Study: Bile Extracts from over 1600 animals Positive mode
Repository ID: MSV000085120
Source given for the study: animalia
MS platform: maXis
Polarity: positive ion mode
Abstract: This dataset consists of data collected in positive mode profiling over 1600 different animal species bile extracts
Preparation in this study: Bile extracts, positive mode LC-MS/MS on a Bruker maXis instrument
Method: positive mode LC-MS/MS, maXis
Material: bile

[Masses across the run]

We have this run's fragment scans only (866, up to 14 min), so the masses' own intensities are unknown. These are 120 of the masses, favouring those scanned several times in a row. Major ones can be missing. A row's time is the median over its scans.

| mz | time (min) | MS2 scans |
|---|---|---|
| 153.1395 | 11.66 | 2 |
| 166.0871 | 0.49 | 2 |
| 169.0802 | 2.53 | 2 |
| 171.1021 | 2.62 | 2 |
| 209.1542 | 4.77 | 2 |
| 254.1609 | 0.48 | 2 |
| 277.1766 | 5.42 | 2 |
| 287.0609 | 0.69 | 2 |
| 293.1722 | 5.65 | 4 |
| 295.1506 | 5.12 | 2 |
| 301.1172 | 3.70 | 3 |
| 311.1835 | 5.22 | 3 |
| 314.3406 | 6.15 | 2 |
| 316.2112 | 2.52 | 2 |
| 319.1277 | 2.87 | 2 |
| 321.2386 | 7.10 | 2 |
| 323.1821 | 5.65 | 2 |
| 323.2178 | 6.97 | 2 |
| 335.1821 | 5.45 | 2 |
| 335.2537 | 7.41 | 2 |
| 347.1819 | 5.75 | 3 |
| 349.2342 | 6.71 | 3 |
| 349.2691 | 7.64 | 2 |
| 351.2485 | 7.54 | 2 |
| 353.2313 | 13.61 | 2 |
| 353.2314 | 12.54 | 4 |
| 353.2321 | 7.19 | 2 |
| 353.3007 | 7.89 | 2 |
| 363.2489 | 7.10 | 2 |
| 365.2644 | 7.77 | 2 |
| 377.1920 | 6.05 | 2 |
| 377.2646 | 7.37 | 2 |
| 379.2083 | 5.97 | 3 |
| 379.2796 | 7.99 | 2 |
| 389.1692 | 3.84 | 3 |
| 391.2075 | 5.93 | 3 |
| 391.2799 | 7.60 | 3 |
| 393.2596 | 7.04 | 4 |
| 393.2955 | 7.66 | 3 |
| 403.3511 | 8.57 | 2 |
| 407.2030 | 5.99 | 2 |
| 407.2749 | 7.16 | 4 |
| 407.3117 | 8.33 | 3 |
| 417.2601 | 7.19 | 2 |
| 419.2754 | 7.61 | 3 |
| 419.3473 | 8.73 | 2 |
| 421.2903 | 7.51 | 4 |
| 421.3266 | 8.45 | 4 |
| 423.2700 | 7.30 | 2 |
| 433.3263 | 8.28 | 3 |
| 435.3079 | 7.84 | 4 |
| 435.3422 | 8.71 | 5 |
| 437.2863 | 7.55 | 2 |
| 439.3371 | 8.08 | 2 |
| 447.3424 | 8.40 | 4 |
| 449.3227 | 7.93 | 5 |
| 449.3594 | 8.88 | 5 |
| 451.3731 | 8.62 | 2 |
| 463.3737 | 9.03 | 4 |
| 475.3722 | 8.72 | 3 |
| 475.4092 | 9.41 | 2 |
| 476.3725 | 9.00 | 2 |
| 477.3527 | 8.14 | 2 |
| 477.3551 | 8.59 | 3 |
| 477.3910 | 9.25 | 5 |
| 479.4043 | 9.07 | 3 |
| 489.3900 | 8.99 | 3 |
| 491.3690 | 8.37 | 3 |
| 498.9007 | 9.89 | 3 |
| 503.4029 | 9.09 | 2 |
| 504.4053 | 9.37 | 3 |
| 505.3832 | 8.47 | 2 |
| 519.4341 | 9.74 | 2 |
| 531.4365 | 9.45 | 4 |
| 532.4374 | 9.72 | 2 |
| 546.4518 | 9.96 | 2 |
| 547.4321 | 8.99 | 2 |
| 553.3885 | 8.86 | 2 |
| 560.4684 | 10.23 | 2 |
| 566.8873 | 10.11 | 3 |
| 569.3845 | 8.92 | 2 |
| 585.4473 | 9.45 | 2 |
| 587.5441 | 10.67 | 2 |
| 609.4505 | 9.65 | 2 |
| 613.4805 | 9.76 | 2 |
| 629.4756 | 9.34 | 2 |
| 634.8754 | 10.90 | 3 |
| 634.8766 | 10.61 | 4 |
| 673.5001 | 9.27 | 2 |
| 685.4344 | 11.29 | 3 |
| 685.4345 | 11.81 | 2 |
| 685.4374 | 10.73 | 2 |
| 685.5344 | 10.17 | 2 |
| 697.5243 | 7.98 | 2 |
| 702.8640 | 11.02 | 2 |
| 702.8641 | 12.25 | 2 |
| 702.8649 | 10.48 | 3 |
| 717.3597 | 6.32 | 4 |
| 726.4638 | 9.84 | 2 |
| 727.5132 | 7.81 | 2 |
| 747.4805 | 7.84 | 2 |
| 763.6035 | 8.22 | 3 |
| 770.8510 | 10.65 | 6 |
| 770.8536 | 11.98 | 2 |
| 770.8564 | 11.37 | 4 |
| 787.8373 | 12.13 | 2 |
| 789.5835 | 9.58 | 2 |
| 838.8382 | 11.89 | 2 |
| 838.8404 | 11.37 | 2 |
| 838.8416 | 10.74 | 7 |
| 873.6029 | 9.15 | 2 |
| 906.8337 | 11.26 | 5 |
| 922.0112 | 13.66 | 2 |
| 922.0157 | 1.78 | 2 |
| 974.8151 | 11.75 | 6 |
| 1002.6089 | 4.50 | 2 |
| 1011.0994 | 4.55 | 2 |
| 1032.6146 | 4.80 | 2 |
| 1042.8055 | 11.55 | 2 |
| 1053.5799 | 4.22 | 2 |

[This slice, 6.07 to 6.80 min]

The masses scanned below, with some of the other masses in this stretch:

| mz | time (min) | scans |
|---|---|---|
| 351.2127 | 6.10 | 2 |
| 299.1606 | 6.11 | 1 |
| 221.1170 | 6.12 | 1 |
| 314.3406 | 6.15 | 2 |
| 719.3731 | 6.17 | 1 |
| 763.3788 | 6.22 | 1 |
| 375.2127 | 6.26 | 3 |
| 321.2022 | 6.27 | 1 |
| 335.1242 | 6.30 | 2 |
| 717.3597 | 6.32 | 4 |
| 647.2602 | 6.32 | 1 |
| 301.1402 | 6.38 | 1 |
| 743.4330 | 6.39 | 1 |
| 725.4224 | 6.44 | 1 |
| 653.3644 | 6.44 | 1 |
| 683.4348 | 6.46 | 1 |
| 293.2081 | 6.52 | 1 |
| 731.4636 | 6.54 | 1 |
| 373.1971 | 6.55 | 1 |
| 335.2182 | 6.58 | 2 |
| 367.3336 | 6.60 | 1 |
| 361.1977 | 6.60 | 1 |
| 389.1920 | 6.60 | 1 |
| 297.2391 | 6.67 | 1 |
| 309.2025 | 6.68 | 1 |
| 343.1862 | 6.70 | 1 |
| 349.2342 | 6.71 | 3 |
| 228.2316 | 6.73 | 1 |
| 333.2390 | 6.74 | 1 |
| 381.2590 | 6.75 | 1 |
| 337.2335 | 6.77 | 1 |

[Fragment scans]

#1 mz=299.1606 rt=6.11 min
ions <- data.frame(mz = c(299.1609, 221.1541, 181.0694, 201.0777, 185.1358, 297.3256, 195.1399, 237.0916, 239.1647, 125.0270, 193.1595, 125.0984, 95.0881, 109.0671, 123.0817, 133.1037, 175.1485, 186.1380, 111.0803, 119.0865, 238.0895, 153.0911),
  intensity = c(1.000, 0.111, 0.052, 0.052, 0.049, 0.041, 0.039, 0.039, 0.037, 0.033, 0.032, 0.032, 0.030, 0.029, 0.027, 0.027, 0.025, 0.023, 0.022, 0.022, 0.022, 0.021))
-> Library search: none. No confident formula. Small ions: 123.0817 C8H11O+, 119.0865 C9H11+.

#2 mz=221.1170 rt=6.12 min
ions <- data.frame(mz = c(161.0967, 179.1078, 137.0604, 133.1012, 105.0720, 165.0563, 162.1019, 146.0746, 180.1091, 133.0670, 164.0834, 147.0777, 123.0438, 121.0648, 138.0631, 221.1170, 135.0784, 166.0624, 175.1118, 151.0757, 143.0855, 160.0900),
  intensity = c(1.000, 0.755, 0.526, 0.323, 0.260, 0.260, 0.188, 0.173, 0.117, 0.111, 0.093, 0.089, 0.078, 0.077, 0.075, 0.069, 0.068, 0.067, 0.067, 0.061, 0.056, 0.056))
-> Ion formula C13H17O3+; adduct and structure open.
Assigned peaks: 121.0648 = C8H9O+; 123.0438 = C7H7O2+ (C6H10O lost); 133.1012 = C10H13+ (C3H4O3 lost); 137.0604 = C8H9O2+ (C5H8O lost); 143.0855 = C11H11+ (C2H6O3 lost); 151.0757 = C9H11O2+ (C4H6O lost); 161.0967 = C11H13O+ (C2H4O2 lost); 175.1118 = C12H15O+ (CH2O2 lost); 179.1078 = C11H15O2+ (C2H2O lost); 221.1170 = precursor

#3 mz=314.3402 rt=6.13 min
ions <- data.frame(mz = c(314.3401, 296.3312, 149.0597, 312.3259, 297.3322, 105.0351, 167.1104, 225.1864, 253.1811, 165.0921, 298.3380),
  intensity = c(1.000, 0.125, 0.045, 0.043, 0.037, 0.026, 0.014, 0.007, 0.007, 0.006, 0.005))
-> Best ion formula, uncertain: C20H44NO+.

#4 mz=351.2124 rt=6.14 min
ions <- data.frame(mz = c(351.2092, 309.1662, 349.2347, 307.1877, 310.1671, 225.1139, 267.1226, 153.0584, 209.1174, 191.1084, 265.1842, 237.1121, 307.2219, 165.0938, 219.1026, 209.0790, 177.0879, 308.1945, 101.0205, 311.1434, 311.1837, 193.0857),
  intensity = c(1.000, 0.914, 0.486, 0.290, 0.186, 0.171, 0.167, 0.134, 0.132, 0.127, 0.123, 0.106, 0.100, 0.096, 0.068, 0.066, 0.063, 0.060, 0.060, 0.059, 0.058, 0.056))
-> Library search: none. No confident formula. Losses from the precursor: C3H6 to 309.1662, CO2 to 307.2219.

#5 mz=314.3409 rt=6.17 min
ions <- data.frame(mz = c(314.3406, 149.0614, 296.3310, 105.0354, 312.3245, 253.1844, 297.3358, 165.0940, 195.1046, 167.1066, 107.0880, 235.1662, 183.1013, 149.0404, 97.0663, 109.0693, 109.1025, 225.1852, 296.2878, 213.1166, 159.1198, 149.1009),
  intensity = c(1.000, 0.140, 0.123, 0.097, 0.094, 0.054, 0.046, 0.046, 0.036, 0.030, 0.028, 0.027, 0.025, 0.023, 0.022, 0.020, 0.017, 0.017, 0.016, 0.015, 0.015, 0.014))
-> Best ion formula, uncertain: C20H44NO+.

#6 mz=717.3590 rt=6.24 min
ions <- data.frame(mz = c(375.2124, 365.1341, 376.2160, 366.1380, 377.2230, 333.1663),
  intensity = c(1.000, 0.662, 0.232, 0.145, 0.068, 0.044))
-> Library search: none. Candidate ion formulas, none certain: C40H54NaO10+, score 0.11.

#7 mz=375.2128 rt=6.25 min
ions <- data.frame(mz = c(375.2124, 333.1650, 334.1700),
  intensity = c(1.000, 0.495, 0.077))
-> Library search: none. Candidate ion formulas, none certain: C17H31N2O7+, score 0.22. Losses from the precursor: C3H6 to 333.1650.

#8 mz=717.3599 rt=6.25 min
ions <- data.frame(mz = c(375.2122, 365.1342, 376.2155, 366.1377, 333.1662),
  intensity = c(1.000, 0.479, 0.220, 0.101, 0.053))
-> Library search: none. Candidate ion formulas, none certain: C40H54NaO10+, score 0.12.

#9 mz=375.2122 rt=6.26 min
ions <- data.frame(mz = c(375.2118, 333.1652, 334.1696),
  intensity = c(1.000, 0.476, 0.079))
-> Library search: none. Candidate ion formulas, none certain: C19H36O3PS+, score 0.13. Losses from the precursor: C3H6 to 333.1652.

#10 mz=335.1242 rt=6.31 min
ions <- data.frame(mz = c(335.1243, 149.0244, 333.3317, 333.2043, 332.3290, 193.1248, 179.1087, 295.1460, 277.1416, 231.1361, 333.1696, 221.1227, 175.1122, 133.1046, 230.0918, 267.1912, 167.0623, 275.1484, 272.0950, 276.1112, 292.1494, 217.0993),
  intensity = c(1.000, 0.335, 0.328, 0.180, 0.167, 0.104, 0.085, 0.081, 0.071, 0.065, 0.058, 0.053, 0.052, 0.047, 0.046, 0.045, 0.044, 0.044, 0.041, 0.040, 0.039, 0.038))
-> Ion formula C19H20NaO4+; adduct and structure open. This ion alone may not settle the call.

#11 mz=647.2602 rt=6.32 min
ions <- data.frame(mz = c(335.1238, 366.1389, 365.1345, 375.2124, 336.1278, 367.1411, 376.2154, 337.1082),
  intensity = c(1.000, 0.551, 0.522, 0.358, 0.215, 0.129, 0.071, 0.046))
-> Best ion formula, uncertain: C38H40NaO8+. A better scan would help confirm this.
Assigned peaks: 335.1238 = C19H20NaO4+; 337.1082 = C20H17O5+

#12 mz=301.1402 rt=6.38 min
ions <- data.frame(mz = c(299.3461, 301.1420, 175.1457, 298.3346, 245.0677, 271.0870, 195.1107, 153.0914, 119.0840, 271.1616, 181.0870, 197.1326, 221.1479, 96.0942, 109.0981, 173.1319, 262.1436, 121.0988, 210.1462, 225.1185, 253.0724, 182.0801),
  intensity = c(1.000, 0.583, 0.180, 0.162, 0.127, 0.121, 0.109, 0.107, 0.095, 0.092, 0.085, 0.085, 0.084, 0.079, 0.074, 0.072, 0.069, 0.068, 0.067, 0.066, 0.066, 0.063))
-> Best ion formula, uncertain: C16H22NaO4+. A better scan would help confirm this. Much of the strong signal is not assigned to this ion.

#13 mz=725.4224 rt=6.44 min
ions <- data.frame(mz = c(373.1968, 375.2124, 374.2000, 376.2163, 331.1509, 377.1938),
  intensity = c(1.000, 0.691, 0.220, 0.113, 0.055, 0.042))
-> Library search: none. Candidate ion formulas, none certain: C42H61O10+, score 0.12.

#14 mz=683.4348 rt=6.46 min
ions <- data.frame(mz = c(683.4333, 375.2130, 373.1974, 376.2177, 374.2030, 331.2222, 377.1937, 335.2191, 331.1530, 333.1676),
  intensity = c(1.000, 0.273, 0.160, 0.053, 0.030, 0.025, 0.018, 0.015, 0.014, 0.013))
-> Best ion formula, uncertain: C35H64NaO11+. This ion alone may not settle the call.
Assigned peaks: 331.2222 = C19H32NaO3+; 377.1937 = C19H30NaO6+; 683.4333 = precursor

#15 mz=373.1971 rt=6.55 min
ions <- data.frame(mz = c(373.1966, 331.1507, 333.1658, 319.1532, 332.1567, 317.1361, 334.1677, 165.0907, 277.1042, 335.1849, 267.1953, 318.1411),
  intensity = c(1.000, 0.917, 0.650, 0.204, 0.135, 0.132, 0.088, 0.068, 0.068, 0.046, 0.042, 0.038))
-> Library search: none. Candidate ion formulas, none certain: C17H29N2O7+, score 0.16. Losses from the precursor: C3H6 to 331.1507, C4H8 to 317.1361.

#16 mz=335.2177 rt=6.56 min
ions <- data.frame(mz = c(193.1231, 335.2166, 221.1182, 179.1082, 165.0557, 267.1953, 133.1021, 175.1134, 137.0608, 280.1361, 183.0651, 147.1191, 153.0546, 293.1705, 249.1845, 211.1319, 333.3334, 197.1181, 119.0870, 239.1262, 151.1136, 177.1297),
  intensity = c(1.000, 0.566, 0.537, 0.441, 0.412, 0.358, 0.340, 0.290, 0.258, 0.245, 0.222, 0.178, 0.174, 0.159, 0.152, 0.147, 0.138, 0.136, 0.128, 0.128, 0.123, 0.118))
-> Best ion formula, uncertain: C18H32NaO4+. The call may need more than this one scan.

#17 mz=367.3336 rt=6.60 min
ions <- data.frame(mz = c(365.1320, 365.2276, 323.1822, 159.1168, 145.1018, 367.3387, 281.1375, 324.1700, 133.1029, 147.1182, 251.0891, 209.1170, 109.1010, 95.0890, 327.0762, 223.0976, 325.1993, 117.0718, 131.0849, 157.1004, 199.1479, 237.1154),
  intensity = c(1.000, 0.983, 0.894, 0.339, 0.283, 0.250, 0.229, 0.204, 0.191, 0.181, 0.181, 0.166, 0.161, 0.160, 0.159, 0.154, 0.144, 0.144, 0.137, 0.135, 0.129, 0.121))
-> Best ion formula, uncertain: C27H43+. A better scan would help confirm this. Much of the strong signal is not assigned to this ion.

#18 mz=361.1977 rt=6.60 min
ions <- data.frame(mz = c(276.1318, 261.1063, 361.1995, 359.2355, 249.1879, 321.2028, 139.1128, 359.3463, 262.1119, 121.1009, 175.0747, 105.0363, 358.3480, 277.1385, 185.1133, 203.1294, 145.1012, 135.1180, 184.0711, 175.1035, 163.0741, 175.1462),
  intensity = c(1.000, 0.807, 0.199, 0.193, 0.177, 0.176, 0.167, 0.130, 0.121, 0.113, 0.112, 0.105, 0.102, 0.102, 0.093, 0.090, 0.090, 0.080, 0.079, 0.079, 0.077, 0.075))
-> Best ion formula, uncertain: C16H29N2O7+. The call may need more than this one scan.
Assigned peaks: 121.1009 = C9H13+; 135.1180 = C10H15+; 139.1128 = C9H15O+; 145.1012 = C11H13+; 163.0741 = C10H11O2+; 175.0747 = C11H11O2+; 261.1063 = C10H17N2O6+; 277.1385 = C11H21N2O6+ (C5H8O lost); 361.1995 = precursor

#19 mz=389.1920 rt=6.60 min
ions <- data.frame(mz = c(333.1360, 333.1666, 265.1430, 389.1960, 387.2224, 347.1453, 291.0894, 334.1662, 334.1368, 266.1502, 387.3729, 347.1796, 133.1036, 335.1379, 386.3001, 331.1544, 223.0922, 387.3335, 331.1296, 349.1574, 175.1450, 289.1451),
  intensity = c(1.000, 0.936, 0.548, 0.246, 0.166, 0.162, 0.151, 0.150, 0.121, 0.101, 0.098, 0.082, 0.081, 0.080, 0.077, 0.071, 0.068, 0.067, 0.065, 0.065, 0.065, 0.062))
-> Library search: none. No confident formula. Losses from the precursor: C3H6 to 347.1453.

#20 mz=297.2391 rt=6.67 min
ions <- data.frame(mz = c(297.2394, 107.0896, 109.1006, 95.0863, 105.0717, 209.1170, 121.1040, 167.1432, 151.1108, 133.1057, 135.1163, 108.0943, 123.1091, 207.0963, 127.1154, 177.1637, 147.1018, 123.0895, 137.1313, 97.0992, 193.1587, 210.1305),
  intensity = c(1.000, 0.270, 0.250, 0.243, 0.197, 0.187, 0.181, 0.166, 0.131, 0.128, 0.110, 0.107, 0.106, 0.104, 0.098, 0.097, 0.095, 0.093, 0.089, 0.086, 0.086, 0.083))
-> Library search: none. No confident formula. Small ions: 95.0863 C7H11+.

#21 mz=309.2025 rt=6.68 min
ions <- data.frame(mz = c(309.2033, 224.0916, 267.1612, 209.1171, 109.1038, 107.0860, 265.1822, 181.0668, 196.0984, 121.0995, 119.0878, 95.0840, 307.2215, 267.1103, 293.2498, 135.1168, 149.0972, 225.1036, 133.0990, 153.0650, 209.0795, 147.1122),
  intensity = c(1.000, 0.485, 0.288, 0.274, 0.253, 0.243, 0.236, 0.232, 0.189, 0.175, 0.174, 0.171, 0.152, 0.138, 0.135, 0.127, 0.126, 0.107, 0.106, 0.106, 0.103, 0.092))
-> Best ion formula, uncertain: C16H30NaO4+. A better scan would help confirm this. Much of the strong signal is not assigned to this ion.

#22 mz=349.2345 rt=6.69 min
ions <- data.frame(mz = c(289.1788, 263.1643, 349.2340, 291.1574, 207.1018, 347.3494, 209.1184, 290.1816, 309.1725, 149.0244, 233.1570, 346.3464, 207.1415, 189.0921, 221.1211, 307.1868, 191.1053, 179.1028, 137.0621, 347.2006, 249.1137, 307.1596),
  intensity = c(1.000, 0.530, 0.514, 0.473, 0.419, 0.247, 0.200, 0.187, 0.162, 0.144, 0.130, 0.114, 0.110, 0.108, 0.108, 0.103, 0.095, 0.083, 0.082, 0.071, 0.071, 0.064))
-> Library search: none. Candidate ion formulas, none certain: C21H33O4+, score 0.21. Losses from the precursor: C3H6 to 307.1868.

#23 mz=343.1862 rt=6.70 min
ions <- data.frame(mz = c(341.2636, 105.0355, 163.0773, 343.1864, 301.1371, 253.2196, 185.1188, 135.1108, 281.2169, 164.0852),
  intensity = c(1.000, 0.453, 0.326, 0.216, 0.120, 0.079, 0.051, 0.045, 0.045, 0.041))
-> Best ion formula, uncertain: C14H32O7P+. The call may need more than this one scan. Much of the strong signal is not assigned to this ion.

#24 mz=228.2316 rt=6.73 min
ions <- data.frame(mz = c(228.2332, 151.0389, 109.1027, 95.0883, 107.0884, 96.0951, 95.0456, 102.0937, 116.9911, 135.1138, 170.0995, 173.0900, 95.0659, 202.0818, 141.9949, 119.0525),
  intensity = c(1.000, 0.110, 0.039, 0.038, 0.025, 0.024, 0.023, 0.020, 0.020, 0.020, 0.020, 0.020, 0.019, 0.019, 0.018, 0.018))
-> Best ion formula, uncertain: C14H30NO+. The call may need more than this one scan.

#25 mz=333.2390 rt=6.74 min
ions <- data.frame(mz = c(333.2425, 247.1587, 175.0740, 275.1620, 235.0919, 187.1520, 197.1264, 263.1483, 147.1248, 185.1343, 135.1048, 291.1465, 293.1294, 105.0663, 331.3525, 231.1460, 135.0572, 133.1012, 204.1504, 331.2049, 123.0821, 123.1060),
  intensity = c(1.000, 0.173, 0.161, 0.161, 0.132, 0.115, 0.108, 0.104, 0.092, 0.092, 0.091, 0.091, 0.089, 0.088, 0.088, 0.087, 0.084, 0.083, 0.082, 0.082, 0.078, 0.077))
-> Best ion formula, uncertain: C21H33O3+. A better scan would help confirm this.

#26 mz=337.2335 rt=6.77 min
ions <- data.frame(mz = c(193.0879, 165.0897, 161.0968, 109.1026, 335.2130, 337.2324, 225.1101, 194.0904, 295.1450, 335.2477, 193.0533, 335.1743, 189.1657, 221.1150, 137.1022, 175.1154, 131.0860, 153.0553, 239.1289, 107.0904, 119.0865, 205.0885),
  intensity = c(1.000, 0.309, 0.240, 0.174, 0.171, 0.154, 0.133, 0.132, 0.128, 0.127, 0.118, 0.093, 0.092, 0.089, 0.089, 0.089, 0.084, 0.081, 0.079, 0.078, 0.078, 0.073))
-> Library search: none. No confident formula. Small ions: 131.0860 C10H11+.

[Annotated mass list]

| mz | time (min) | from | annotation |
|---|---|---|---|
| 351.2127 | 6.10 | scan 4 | unlabelled |
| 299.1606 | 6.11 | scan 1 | unlabelled |
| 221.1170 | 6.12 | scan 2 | C13H17O3+ |
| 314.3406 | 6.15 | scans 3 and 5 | tentatively C20H44NO+ |
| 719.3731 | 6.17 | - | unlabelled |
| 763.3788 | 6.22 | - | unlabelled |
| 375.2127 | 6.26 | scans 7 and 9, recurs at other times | unlabelled (perhaps background, or a peak's tail) |
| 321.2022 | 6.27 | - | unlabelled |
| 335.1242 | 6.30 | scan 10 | probably C19H20NaO4+ |
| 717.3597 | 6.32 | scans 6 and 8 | unlabelled |
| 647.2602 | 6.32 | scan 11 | tentatively C38H40NaO8+ |
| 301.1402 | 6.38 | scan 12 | tentatively C16H22NaO4+ (the spectrum may be mixed) |
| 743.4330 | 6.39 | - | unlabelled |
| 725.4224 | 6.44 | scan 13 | unlabelled |
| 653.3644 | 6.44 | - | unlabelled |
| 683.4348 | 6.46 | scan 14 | tentatively C35H64NaO11+ |
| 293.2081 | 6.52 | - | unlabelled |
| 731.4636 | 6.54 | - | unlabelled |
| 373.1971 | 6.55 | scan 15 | unlabelled |
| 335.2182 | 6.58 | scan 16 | tentatively C18H32NaO4+ |
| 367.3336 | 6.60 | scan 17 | tentatively C27H43+ (the spectrum may be mixed) |
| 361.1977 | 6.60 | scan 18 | tentatively C16H29N2O7+ |
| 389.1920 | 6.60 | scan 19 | unlabelled |
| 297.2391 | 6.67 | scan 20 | unlabelled |
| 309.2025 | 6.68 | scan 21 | tentatively C16H30NaO4+ (the spectrum may be mixed) |
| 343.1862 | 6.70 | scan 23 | tentatively C14H32O7P+ (the spectrum may be mixed) |
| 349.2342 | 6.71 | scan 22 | unlabelled |
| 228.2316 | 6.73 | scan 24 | tentatively C14H30NO+ |
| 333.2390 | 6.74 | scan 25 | tentatively C21H33O3+ |
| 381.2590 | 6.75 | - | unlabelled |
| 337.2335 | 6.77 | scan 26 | unlabelled |